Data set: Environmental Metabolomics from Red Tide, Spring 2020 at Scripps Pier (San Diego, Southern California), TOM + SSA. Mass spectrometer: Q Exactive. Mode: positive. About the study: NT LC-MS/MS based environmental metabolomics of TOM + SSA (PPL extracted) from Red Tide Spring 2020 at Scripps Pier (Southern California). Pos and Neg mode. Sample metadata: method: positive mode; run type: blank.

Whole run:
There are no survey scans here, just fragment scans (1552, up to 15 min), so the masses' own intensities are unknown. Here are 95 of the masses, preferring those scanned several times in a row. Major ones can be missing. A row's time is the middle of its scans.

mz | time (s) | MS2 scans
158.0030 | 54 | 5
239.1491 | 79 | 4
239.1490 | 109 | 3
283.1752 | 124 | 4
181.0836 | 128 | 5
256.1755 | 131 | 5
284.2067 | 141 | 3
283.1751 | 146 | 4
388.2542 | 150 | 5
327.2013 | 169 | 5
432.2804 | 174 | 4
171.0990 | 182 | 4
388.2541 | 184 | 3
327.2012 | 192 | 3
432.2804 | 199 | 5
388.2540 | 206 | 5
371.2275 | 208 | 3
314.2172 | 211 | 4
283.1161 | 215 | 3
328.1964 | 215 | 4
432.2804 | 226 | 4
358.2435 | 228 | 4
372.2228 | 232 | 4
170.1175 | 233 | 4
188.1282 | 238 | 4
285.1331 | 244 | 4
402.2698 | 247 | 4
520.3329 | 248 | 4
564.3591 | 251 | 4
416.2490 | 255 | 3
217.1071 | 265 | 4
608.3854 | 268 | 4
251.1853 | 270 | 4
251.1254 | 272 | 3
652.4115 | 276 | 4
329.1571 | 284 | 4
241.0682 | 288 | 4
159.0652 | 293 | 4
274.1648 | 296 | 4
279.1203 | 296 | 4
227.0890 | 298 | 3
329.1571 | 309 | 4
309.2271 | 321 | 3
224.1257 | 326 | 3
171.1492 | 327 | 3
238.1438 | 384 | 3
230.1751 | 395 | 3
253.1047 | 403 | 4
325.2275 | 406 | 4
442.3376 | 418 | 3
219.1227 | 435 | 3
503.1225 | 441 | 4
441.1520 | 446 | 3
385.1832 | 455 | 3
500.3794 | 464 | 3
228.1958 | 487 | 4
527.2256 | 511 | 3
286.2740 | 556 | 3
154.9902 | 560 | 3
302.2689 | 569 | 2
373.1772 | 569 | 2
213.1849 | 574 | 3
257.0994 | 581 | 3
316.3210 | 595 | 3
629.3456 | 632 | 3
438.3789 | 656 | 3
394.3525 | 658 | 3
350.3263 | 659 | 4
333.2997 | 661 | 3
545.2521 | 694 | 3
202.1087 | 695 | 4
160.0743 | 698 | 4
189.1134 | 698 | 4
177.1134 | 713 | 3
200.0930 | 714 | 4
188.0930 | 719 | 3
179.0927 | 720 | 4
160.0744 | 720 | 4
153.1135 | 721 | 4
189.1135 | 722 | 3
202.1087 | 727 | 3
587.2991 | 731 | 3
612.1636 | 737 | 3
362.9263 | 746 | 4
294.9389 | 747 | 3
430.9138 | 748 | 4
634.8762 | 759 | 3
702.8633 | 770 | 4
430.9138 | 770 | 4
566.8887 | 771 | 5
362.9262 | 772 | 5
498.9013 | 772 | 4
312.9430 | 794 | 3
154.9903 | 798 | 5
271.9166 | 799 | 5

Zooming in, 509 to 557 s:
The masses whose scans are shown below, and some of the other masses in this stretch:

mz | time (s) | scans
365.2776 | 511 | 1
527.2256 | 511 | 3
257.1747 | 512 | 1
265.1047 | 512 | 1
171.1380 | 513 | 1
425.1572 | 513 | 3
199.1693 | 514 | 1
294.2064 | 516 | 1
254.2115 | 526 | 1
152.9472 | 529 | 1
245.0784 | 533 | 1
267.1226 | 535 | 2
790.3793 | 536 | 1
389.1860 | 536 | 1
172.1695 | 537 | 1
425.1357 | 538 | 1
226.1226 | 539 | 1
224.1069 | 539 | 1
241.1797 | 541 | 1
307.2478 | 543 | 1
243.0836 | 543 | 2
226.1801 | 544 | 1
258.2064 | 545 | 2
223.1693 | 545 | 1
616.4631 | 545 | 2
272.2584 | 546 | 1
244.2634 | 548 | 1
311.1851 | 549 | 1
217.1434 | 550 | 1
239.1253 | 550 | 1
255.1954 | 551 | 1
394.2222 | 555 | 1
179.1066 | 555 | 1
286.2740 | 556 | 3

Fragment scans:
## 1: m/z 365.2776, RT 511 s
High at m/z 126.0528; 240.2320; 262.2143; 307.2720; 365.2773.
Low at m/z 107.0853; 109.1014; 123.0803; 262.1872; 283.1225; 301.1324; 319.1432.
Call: Lauramidopropyl betaine, CCCCCCCCCCCC(=O)NCCC[N+](C)(C)CC(=O)[O-] or a close isomer (C19H38N2O3, [M+Na]+).
Peak formulas, by exact mass: m/z 126.0528 C4H9NNaO2+; m/z 240.2320 C15H30NO+; m/z 262.2143 C15H29NNaO+; m/z 307.2720 C17H36N2NaO+ (C2H2O2 lost); m/z 365.2773 C19H38N2NaO3+ (precursor)

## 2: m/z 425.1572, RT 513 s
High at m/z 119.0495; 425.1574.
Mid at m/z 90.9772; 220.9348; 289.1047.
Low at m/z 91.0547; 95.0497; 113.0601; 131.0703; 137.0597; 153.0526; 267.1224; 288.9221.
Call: Likely formula C22H26O7 ([M+Na]+, ion C22H26NaO7+).
Peak formulas, by exact mass: m/z 119.0495 C8H7O+; m/z 289.1047 C14H18NaO5+; m/z 425.1574 C22H26NaO7+ (precursor)

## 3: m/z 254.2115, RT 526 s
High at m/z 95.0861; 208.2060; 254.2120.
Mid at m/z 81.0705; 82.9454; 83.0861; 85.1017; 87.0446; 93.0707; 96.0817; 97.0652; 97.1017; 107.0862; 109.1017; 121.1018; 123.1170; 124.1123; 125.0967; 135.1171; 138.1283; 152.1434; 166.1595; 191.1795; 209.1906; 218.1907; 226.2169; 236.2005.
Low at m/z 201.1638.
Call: Composition C15H28NO2+; not identified further.
Peak formulas, by exact mass: m/z 81.0705 C6H9+; m/z 83.0861 C6H11+; m/z 85.1017 C6H13+; m/z 87.0446 C4H7O2+; m/z 93.0707 C7H9+; m/z 95.0861 C7H11+; m/z 96.0817 C6H10N+; m/z 97.0652 C6H9O+; m/z 97.1017 C7H13+; m/z 107.0862 C8H11+; m/z 109.1017 C8H13+; m/z 121.1018 C9H13+; m/z 123.1170 C9H15+; m/z 124.1123 C8H14N+; m/z 125.0967 C8H13O+; m/z 135.1171 C10H15+; m/z 138.1283 C9H16N+; m/z 152.1434 C10H18N+; m/z 166.1595 C11H20N+ (C4H8O2 lost); m/z 191.1795 C14H23+ (CH5NO2 lost); m/z 201.1638 C15H21+ (2 H2O + NH3 lost); m/z 208.2060 C14H26N+ (CH2O2 lost); m/z 209.1906 C14H25O+ (CH3NO lost); m/z 218.1907 C15H24N+ (2 H2O lost); m/z 226.2169 C14H28NO+ (CO lost); m/z 254.2120 C15H28NO2+ (precursor)

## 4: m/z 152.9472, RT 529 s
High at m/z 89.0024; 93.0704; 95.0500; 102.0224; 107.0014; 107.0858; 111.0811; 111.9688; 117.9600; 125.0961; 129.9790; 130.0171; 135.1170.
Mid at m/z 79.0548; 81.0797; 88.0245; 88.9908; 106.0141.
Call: No confident formula. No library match.

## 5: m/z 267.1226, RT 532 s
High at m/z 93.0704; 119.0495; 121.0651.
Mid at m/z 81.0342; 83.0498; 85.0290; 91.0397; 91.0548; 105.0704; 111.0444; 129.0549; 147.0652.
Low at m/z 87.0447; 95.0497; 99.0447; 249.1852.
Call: Composition C14H19O5+; not identified further.
Chance of each structure for C14H20O6 [M+H-H2O]+: Cc1ccc(C2OC(CO)C(O)C(C(O)CO)O2)cc1, p=0.06; Cc1ccc(C2OCC(O)C(C(O)C(O)CO)O2)cc1, p=0.06; other, p=0.88
Peak formulas, by exact mass: m/z 81.0342 C5H5O+; m/z 83.0498 C5H7O+; m/z 85.0290 C4H5O2+; m/z 91.0397 C3H7O3+; m/z 91.0548 C7H7+; m/z 93.0704 C7H9+; m/z 99.0447 C5H7O2+; m/z 105.0704 C8H9+; m/z 111.0444 C6H7O2+; m/z 119.0495 C8H7O+; m/z 121.0651 C8H9O+; m/z 129.0549 C6H9O3+; m/z 147.0652 C6H11O4+

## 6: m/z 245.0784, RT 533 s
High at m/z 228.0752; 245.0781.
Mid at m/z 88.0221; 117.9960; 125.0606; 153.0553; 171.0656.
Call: Tentative composition C12H14NaO4+. A better scan would help confirm this.

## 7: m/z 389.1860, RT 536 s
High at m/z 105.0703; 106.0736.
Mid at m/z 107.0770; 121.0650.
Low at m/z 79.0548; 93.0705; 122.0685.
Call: Tentative formulas, best first: C24H25N2O3+ 0.90. If right, neutral C24H24N2O3, [M+H]+. If C24H25N2O3+: fragment formulas: 121.0650 C8H9O+, 105.0703 C8H9+. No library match.

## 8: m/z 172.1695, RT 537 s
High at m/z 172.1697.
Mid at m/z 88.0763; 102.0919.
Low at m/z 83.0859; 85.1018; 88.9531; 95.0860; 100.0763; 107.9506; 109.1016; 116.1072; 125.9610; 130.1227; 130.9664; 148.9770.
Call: Likely formula C10H21NO ([M+H]+, ion C10H22NO+).
Chance of each structure for C10H21NO [M+H]+: Decanamide, CCCCCCCCCC(N)=O, p=0.12; N,N-Dimethyloctanamide, CCCCCCCC(=O)N(C)C, p=0.07; other, p=0.81
Peak formulas, by exact mass: m/z 85.1018 C6H13+ (C4H9NO lost); m/z 88.0763 C4H10NO+ (C6H12 lost); m/z 100.0763 C5H10NO+ (C5H12 lost); m/z 102.0919 C5H12NO+ (C5H10 lost); m/z 109.1016 C8H13+; m/z 116.1072 C6H14NO+ (C4H8 lost); m/z 172.1697 C10H22NO+ (precursor)

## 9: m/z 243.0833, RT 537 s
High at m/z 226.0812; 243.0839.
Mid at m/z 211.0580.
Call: Likely formula C15H14OS ([M+H]+, ion C15H15OS+).
Chance of each structure for C15H14OS [M+H]+: 9,9-dimethylthioxanthene 10-oxide, CC1(C)c2ccccc2S(=O)c2ccccc21, p=0.10; 2,7-dimethyl-9H-thioxanthene 10-oxide, Cc1ccc2c(c1)Cc1cc(C)ccc1S2=O, p=0.07; 2-ethyl-8-methyldibenzothiophene 5-oxide, CCc1ccc2c(c1)-c1cc(C)ccc1S2=O, p=0.04; 1,2-dimethyl-9H-thioxanthene 10-oxide, Cc1ccc2c(c1C)Cc1ccccc1S2=O, p=0.04; other, p=0.75
Peak formulas, by exact mass: m/z 211.0580 C14H11S+ (CH4O lost); m/z 226.0812 C15H14S+•; m/z 243.0839 C15H15OS+ (precursor)

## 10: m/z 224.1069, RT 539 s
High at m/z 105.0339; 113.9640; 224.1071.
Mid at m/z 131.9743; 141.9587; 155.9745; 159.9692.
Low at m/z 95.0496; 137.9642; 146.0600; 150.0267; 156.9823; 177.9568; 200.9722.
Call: Tentative composition C15H14NO+.
Peak formulas, by exact mass: m/z 105.0339 C7H5O+; m/z 224.1071 C15H14NO+ (precursor)

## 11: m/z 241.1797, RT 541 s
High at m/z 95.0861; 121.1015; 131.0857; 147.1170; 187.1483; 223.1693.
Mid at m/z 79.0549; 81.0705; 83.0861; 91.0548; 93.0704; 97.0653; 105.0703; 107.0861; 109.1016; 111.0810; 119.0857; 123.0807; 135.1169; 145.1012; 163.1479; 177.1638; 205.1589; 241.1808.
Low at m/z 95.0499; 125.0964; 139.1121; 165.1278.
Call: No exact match. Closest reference: FA 18:2;O ([M+H]+ 297.2424), shifted by -56.0626 (-C4H8). That gives C14H24O3 ([M+H]+). Suggests C4H8 fewer (shorter chain). The scaffold is a hypothesis.
Peak formulas, by exact mass: m/z 79.0549 C6H7+; m/z 81.0705 C6H9+; m/z 83.0861 C6H11+; m/z 91.0548 C7H7+; m/z 93.0704 C7H9+; m/z 95.0499 C6H7O+; m/z 95.0861 C7H11+; m/z 97.0653 C6H9O+; m/z 105.0703 C8H9+; m/z 107.0861 C8H11+; m/z 109.1016 C8H13+; m/z 111.0810 C7H11O+; m/z 119.0857 C9H11+; m/z 121.1015 C9H13+; m/z 123.0807 C8H11O+; m/z 125.0964 C8H13O+; m/z 131.0857 C10H11+; m/z 135.1169 C10H15+; m/z 139.1121 C9H15O+; m/z 145.1012 C11H13+; m/z 147.1170 C11H15+; m/z 163.1479 C12H19+ (C2H6O3 lost); m/z 165.1278 C11H17O+ (C3H8O2 lost); m/z 177.1638 C13H21+ (CH2O2 + H2O lost); m/z 187.1483 C14H19+ (3 H2O lost); m/z 205.1589 C14H21O+ (2 H2O lost); m/z 223.1693 C14H23O2+ (H2O lost); m/z 241.1808 C14H25O3+ (precursor)

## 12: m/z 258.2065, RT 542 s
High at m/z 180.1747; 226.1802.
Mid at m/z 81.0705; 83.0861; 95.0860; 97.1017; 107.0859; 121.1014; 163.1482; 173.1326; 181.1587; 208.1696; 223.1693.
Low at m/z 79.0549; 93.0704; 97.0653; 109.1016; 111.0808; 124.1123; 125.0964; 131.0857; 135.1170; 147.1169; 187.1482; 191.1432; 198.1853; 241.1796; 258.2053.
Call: Appears at about the same time as scan 11, and together they fit one molecule, C14H24O3, as [M+H]+ there and [M+NH4]+ here. The ion is then C14H28NO3+.
Peak formulas, by exact mass: m/z 81.0705 C6H9+; m/z 83.0861 C6H11+; m/z 93.0704 C7H9+; m/z 95.0860 C7H11+; m/z 97.1017 C7H13+; m/z 107.0859 C8H11+; m/z 121.1014 C9H13+; m/z 163.1482 C12H19+; m/z 173.1326 C13H17+; m/z 180.1747 C12H22N+ (C2H6O3 lost); m/z 181.1587 C12H21O+ (C2H7NO2 lost); m/z 198.1853 C12H24NO+ (C2H4O2 lost); m/z 208.1696 C13H22NO+; m/z 223.1693 C14H23O2+ (H2O + NH3 lost); m/z 226.1802 C13H24NO2+ (CH4O lost); m/z 241.1796 C14H25O3+ (NH3 lost); m/z 258.2053 C14H28NO3+ (precursor)

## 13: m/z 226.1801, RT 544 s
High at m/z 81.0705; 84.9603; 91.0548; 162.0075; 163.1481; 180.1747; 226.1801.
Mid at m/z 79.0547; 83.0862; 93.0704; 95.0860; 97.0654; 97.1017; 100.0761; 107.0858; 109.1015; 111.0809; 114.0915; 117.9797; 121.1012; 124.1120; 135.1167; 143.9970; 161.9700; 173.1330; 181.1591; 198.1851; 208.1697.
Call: Composition C13H24NO2+; not identified further.
Chance of each structure: 13-amino-13-oxotridecanoic acid, NC(=O)CCCCCCCCCCCC(=O)O as [M+H-H2O]+ (in silico), p=0.07; 12-cyanododecanoic acid, N#CCCCCCCCCCCCC(=O)O as [M+H]+, p=0.04; other, p=0.89
Peak formulas, by exact mass: m/z 79.0547 C6H7+; m/z 81.0705 C6H9+; m/z 83.0862 C6H11+; m/z 91.0548 C7H7+; m/z 93.0704 C7H9+; m/z 95.0860 C7H11+; m/z 97.0654 C6H9O+; m/z 97.1017 C7H13+; m/z 100.0761 C5H10NO+; m/z 107.0858 C8H11+; m/z 109.1015 C8H13+; m/z 111.0809 C7H11O+; m/z 114.0915 C6H12NO+; m/z 121.1012 C9H13+; m/z 124.1120 C8H14N+; m/z 135.1167 C10H15+ (C3H9NO2 lost); m/z 163.1481 C12H19+ (CH5NO2 lost); m/z 173.1330 C13H17+ (2 H2O + NH3 lost); m/z 180.1747 C12H22N+ (CH2O2 lost); m/z 181.1591 C12H21O+ (CH3NO lost); m/z 198.1851 C12H24NO+ (CO lost); m/z 208.1697 C13H22NO+ (H2O lost); m/z 226.1801 C13H24NO2+ (precursor)

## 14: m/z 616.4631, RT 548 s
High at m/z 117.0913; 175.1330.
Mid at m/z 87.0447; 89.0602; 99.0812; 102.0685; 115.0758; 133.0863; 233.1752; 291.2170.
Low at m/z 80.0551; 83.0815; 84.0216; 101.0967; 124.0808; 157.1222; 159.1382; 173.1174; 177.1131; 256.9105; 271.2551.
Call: PPG (10), CC(O)COC(C)COC(C)COC(C)COC(C)COC(C)COC(C)COC(C)COC(C)COC(C)CO or a close isomer (C30H62O11, [M+NH4]+).
Chance of each structure for C30H62O11 [M+NH4]+: PPG (10), CC(O)COC(C)COC(C)COC(C)COC(C)COC(C)COC(C)COC(C)COC(C)COC(C)CO, p=0.47; CC(O)COC(C)COC(C)COC(C)COC(C)COCC(C)OCC(C)OCC(C)OCC(C)OCC(C)O, p=0.10; other, p=0.43
Peak formulas, by exact mass: m/z 87.0447 C4H7O2+; m/z 89.0602 C4H9O2+; m/z 99.0812 C6H11O+; m/z 115.0758 C6H11O2+; m/z 117.0913 C6H13O2+; m/z 133.0863 C6H13O3+; m/z 175.1330 C9H19O3+; m/z 177.1131 C8H17O4+; m/z 233.1752 C12H25O4+; m/z 291.2170 C15H31O5+

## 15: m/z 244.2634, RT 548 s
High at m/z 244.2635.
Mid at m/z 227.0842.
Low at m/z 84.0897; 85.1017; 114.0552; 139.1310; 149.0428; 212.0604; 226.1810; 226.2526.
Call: Small ions: 85.1017 C6H13+. No confident formula. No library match.

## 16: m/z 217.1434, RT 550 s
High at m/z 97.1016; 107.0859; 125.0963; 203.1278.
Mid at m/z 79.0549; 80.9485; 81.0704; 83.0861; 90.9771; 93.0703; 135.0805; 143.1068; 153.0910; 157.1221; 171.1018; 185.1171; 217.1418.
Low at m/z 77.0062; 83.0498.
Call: Likely Dimethyl azelate, COC(=O)CCCCCCCC(=O)OC (C11H20O4, [M+H]+). Class: Fatty Acyls.
Chance of each structure for C11H20O4 [M+H]+: Dimethyl azelate, COC(=O)CCCCCCCC(=O)OC, p=0.71; 10-Methoxy-10-oxodecanoic acid, COC(=O)CCCCCCCCC(=O)O, p=0.04; other, p=0.25
Peak formulas, by exact mass: m/z 79.0549 C6H7+; m/z 81.0704 C6H9+; m/z 83.0861 C6H11+; m/z 93.0703 C7H9+; m/z 97.1016 C7H13+; m/z 107.0859 C8H11+; m/z 125.0963 C8H13O+ (C3H8O3 lost); m/z 135.0805 C9H11O+; m/z 143.1068 C8H15O2+ (C3H6O2 lost); m/z 153.0910 C9H13O2+; m/z 157.1221 C9H17O2+ (C2H4O2 lost); m/z 171.1018 C9H15O3+ (C2H6O lost); m/z 185.1171 C10H17O3+ (CH4O lost); m/z 203.1278 C10H19O4+ (CH2 lost); m/z 217.1418 C11H21O4+ (precursor)

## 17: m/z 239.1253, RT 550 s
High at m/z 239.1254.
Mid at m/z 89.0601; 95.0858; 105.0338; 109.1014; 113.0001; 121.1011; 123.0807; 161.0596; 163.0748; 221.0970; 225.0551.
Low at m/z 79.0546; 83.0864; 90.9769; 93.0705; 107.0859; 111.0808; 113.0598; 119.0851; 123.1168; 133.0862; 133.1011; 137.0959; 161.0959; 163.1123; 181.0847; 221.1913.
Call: Comes out with scan 16, and the two masses fit one molecule, C11H20O4, as [M+H]+ there and [M+Na]+ here. [M+Na]+ of C11H20O4; best candidate, uncertain: Dimethyl azelate, COC(=O)CCCCCCCC(=O)OC. Class: Fatty Acyls. Another ion of the same compound would help confirm this.
Peak formulas, by exact mass: m/z 79.0546 C6H7+; m/z 83.0864 C6H11+; m/z 89.0601 C4H9O2+; m/z 93.0705 C7H9+; m/z 95.0858 C7H11+; m/z 105.0338 C7H5O+; m/z 107.0859 C8H11+; m/z 109.1014 C8H13+; m/z 111.0808 C7H11O+; m/z 113.0598 C6H9O2+; m/z 119.0851 C9H11+; m/z 121.1011 C9H13+; m/z 123.0807 C8H11O+; m/z 123.1168 C9H15+; m/z 133.0862 C6H13O3+; m/z 133.1011 C10H13+; m/z 137.0959 C9H13O+; m/z 161.0959 C11H13O+; m/z 163.1123 C11H15O+; m/z 181.0847 C8H14NaO3+ (C3H6O lost); m/z 239.1254 C11H20NaO4+ (precursor)

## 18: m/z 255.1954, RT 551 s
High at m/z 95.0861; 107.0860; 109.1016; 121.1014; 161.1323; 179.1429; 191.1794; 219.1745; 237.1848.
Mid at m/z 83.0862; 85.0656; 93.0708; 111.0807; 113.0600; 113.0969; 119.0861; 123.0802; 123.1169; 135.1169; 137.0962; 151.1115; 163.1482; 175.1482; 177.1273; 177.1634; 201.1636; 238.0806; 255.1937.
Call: Composition C15H27O3+; not identified further.
Peak formulas, by exact mass: m/z 83.0862 C6H11+; m/z 85.0656 C5H9O+; m/z 93.0708 C7H9+; m/z 95.0861 C7H11+; m/z 107.0860 C8H11+; m/z 109.1016 C8H13+; m/z 111.0807 C7H11O+; m/z 113.0600 C6H9O2+; m/z 113.0969 C7H13O+; m/z 119.0861 C9H11+; m/z 121.1014 C9H13+; m/z 123.0802 C8H11O+; m/z 123.1169 C9H15+; m/z 135.1169 C10H15+; m/z 137.0962 C9H13O+; m/z 151.1115 C10H15O+; m/z 161.1323 C12H17+; m/z 163.1482 C12H19+ (C3H8O3 lost); m/z 175.1482 C13H19+; m/z 177.1273 C12H17O+; m/z 177.1634 C13H21+ (C2H6O3 lost); m/z 179.1429 C12H19O+ (C3H8O2 lost); m/z 191.1794 C14H23+ (CH2O2 + H2O lost); m/z 201.1636 C15H21+ (3 H2O lost); m/z 219.1745 C15H23O+ (2 H2O lost); m/z 237.1848 C15H25O2+ (H2O lost); m/z 255.1937 C15H27O3+ (precursor)

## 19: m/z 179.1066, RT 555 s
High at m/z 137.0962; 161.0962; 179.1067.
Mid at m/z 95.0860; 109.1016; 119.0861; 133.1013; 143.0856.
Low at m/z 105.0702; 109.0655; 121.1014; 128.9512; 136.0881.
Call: Likely formula C11H14O2 ([M+H]+, ion C11H15O2+).
Chance of each structure for C11H14O2 [M+H]+: 3-acetyl-2,4,4-trimethylcyclohexa-2,5-dien-1-one, CC(=O)C1=C(C)C(=O)C=CC1(C)C, p=0.16; 2,6-dimethyl-6-(2-oxopropyl)cyclohexa-2,4-dien-1-one, CC(=O)CC1(C)C=CC=C(C)C1=O, p=0.10; 5-acetyl-4,6,6-trimethylcyclohexa-2,4-dien-1-one, CC(=O)C1=C(C)C=CC(=O)C1(C)C, p=0.07; other, p=0.67
Peak formulas, by exact mass: m/z 95.0860 C7H11+ (C4H4O2 lost); m/z 105.0702 C8H9+ (C3H6O2 lost); m/z 109.1016 C8H13+ (C3H2O2 lost); m/z 119.0861 C9H11+ (C2H4O2 lost); m/z 121.1014 C9H13+ (C2H2O2 lost); m/z 133.1013 C10H13+ (CH2O2 lost); m/z 137.0962 C9H13O+ (C2H2O lost); m/z 143.0856 C11H11+ (2 H2O lost); m/z 161.0962 C11H13O+ (H2O lost); m/z 179.1067 C11H15O2+ (precursor)

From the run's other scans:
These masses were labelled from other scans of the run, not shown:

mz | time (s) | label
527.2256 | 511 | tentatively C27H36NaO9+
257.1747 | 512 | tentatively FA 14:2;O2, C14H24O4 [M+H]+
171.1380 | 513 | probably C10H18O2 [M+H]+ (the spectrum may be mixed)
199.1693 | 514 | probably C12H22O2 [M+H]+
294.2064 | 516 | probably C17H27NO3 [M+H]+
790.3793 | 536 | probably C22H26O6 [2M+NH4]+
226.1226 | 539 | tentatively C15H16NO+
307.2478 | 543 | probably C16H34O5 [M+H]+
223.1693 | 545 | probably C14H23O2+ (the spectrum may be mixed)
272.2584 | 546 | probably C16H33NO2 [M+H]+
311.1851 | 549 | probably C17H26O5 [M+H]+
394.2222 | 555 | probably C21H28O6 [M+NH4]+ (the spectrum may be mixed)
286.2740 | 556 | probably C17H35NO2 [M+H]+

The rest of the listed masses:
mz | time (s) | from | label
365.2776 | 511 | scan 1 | Lauramidopropyl betaine or an isomer, C19H38N2O3 [M+Na]+, usually a lab contaminant
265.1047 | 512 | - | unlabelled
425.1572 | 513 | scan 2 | probably C22H26O7 [M+Na]+
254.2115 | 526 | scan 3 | C15H28NO2+
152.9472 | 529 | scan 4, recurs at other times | unlabelled (perhaps background, or a peak's tail)
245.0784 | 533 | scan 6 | tentatively C12H14NaO4+
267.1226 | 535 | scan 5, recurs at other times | C14H19O5+ (perhaps background, or a peak's tail)
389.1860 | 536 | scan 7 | unlabelled
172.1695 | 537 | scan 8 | probably C10H21NO [M+H]+
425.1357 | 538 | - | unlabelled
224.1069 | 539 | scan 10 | tentatively C15H14NO+
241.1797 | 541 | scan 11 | probably C14H24O3 [M+H]+
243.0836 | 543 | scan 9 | probably C15H14OS [M+H]+
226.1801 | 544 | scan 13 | C13H24NO2+
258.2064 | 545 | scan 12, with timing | probably [M+NH4]+ of the molecule that gives 241.1797 (C14H24O3)
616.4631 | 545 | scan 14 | PPG (10) or an isomer, C30H62O11 [M+NH4]+, usually a lab contaminant
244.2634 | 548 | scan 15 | unlabelled
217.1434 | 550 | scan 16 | likely Dimethyl azelate, C11H20O4 [M+H]+
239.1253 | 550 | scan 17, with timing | probably [M+Na]+ of the molecule that gives 217.1434 (likely Dimethyl azelate)
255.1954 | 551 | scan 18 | C15H27O3+
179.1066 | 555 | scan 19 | probably C11H14O2 [M+H]+

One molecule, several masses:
- At 541 s, 2 masses probably come from one molecule, C14H24O3: 241.1797 [M+H]+ and 258.2064 [M+NH4]+.
- At 550 s, 2 masses probably come from one molecule, likely Dimethyl azelate (C11H20O4): 217.1434 [M+H]+ and 239.1253 [M+Na]+.